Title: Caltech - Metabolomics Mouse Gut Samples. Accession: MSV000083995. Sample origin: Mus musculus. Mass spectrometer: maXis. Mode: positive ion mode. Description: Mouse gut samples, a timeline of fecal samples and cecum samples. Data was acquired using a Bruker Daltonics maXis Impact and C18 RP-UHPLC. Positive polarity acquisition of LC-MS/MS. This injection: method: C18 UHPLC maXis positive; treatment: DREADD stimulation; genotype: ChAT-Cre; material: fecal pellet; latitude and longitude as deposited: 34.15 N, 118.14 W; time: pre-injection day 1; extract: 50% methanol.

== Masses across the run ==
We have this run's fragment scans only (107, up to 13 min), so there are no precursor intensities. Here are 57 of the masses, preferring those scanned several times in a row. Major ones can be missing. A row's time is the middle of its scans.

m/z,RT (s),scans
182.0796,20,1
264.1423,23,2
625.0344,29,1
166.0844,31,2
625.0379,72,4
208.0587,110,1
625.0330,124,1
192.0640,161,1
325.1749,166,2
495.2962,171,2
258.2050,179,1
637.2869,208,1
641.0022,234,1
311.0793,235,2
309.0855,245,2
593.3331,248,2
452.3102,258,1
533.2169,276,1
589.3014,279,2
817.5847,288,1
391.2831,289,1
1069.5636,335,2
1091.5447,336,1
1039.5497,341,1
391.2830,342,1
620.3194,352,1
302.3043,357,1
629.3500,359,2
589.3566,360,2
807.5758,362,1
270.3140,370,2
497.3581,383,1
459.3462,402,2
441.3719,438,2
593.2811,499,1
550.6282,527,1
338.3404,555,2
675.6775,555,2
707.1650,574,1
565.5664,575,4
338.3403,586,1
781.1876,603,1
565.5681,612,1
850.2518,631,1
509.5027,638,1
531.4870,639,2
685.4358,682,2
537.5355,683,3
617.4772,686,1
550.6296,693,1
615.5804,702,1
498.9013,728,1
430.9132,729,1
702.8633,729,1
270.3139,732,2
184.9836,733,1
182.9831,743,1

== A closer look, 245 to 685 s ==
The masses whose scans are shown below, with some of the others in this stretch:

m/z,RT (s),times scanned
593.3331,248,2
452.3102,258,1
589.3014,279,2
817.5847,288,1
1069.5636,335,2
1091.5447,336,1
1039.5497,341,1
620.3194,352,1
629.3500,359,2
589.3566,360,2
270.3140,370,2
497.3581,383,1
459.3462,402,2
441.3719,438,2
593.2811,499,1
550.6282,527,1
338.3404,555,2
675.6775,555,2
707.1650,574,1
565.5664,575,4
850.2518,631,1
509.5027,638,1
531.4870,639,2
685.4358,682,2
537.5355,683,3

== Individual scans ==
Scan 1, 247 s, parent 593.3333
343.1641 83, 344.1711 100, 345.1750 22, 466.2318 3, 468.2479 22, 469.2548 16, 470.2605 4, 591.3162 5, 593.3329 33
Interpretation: Assigned ions: 469.2548 C28H37O6+, 344.1711 C22H22N3O+. Likely formula C33H44N4O6 ([M+H]+, ion C33H45N4O6+). (p = 0.88).
Chance of each structure for C33H44N4O6 [M+H]+:
  CCC1=C(C)C(=O)NC1CC1=NC(=Cc2[nH]c(CC3NC(=O)C(CC)C3C)c(C)c2CCC(=O)O)C(CCC(=O)O)=C1C (in silico) 12%
  CCC=C(C)C(Cc1[nH]c(C=C2N=C(CC3NC(=O)C(C)=C3CC)C(C)=C2CCC(=O)O)c(CCC(=O)O)c1C)NC=O 4%
  not listed 84%

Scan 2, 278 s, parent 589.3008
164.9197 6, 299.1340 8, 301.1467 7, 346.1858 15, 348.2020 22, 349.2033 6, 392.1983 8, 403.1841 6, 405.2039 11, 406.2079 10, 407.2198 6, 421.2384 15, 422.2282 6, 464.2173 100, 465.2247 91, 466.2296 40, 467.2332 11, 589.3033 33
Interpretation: Assigned product ions: 465.2247 C28H33O6+, 464.2173 C31H30NO3+. Likely formula C33H40N4O6 ([M+H]+, ion C33H41N4O6+). (p = 0.86). Class: Tetrapyrroles and derivatives.
Chance of each structure for C33H40N4O6 [M+H]+:
  CC=C1C(=CC2=NC(=Cc3[nH]c(CC4NC(=O)C(CC)=C4C)c(C)c3CCC(=O)O)C(CCC(=O)O)=C2C)NC(=O)C1C (in silico) 13%
  not listed 87%

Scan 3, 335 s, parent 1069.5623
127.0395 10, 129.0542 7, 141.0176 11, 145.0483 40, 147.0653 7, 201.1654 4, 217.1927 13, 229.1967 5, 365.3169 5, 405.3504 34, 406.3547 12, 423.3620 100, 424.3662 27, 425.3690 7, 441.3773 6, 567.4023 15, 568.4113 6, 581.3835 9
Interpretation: Assigned ions: 405.3504 C30H45+, 145.0483 C6H9O4+. Composition C54H85O21+; not identified further.

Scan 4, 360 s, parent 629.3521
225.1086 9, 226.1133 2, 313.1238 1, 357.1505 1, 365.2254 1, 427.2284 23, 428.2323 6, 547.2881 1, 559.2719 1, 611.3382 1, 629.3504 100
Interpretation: Formula candidates: C33H49N4O8+, score 0.12.

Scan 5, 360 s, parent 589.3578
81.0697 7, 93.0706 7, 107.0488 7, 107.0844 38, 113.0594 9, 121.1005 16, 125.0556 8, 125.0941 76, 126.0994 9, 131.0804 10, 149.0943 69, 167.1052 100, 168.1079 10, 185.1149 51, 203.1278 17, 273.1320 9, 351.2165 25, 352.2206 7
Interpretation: Ion formula probably C30H53O11+. This spectrum alone may not be enough to confirm it. (p = 0.51)

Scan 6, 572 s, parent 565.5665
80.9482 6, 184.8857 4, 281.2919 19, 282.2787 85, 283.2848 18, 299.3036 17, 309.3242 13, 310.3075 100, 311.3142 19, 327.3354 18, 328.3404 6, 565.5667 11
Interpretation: Fragment formulas: 327.3354 C20H43N2O+, 310.3075 C20H40NO+, 309.3242 C20H41N2+, 299.3036 C18H39N2O+, 281.2919 C18H37N2+. [M+H]+ of C36H72N2O2; probably N-[2-(hexadecanoylamino)ethyl]octadecanamide, CCCCCCCCCCCCCCCCCC(=O)NCCNC(=O)CCCCCCCCCCCCCCC or a near isomer. (p = 0.73)

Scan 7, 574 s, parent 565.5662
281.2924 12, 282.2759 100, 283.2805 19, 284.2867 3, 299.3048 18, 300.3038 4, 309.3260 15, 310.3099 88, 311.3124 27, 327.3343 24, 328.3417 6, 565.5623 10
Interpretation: Ion formula probably C36H73N2O2+. This spectrum alone may not be enough to confirm it. (p = 0.77).
Chance of each structure for C36H72N2O2 [M+H]+:
  N-[2-(hexadecanoylamino)ethyl]octadecanamide, CCCCCCCCCCCCCCCCCC(=O)NCCNC(=O)CCCCCCCCCCCCCCC 11%
  CCCCCCCCCCCCCCCC(=O)NCCN(CC)C(=O)CCCCCCCCCCCCCCC (in silico) 5%
  not listed 84%

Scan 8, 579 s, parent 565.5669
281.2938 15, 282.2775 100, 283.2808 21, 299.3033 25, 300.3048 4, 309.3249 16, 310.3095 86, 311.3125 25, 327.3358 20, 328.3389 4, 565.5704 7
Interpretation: [M+H]+ of C36H72N2O2; probably N-[2-(hexadecanoylamino)ethyl]octadecanamide, CCCCCCCCCCCCCCCCCC(=O)NCCNC(=O)CCCCCCCCCCCCCCC or a near isomer. (p = 0.73)

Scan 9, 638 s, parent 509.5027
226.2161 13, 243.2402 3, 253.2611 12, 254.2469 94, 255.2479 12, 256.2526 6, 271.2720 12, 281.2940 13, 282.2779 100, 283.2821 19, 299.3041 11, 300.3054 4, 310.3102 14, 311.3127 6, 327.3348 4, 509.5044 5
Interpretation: [M+H]+ of C32H64N2O2; a weak lead is N-[2-(tetradecanoylamino)ethyl]hexadecanamide, CCCCCCCCCCCCCCCC(=O)NCCNC(=O)CCCCCCCCCCCCC or something close to it. (p = 0.50) Class: Fatty Acyls.

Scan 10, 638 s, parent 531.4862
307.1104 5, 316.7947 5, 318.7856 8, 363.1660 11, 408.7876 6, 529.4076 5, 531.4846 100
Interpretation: Appears at about the same time as scan 9, and together they fit one molecule, C32H64N2O2, as [M+H]+ there and [M+Na]+ here. So this ion is probably C32H64N2NaO2+.

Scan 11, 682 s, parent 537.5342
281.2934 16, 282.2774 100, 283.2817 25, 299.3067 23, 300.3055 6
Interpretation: [M+H]+ of C34H68N2O2; a weak lead is N-[2-(hexadecanoylamino)ethyl]hexadecanamide, CCCCCCCCCCCCCCCC(=O)NCCNC(=O)CCCCCCCCCCCCCCC or something close to it. (p = 0.67) Class: Fatty Acyls. A better scan would help confirm this.

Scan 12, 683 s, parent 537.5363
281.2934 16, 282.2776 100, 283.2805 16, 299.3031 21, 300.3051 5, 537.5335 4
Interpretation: [M+H]+ of C34H68N2O2; a weak lead is N-[2-(hexadecanoylamino)ethyl]hexadecanamide, CCCCCCCCCCCCCCCC(=O)NCCNC(=O)CCCCCCCCCCCCCCC or something close to it. (p = 0.68) Class: Fatty Acyls.

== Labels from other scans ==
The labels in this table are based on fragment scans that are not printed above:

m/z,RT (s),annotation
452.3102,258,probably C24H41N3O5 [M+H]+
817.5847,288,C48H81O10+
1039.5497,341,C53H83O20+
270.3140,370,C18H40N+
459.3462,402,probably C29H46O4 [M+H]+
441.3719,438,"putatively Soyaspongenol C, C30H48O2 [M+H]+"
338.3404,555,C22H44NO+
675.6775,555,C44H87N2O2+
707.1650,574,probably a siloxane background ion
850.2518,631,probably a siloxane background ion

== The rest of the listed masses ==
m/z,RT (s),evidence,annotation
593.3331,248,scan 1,probably C33H44N4O6 [M+H]+
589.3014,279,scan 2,probably C33H40N4O6 [M+H]+
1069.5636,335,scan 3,probably C54H85O21+
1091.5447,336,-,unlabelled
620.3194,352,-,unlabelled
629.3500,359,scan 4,unlabelled
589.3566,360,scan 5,tentatively C30H53O11+
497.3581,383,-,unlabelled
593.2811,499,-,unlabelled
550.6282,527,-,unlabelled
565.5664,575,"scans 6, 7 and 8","likely N-[2-(hexadecanoylamino)ethyl]octadecanamide or an isomer, C36H72N2O2 [M+H]+, usually a lab contaminant"
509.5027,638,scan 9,"tentatively N-[2-(tetradecanoylamino)ethyl]hexadecanamide or an isomer, C32H64N2O2 [M+H]+, usually a lab contaminant"
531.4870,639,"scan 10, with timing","probably [M+Na]+ of the molecule that gives 509.5027 (C32H64N2O2), usually a lab contaminant"
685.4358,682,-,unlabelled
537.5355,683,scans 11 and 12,"tentatively N-[2-(hexadecanoylamino)ethyl]hexadecanamide or an isomer, C34H68N2O2 [M+H]+, usually a lab contaminant"

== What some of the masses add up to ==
- At 638 s, 2 masses probably come from one molecule, tentatively N-[2-(tetradecanoylamino)ethyl]hexadecanamide or an isomer (C32H64N2O2), usually a lab contaminant: 509.5027 [M+H]+ and 531.4870 [M+Na]+.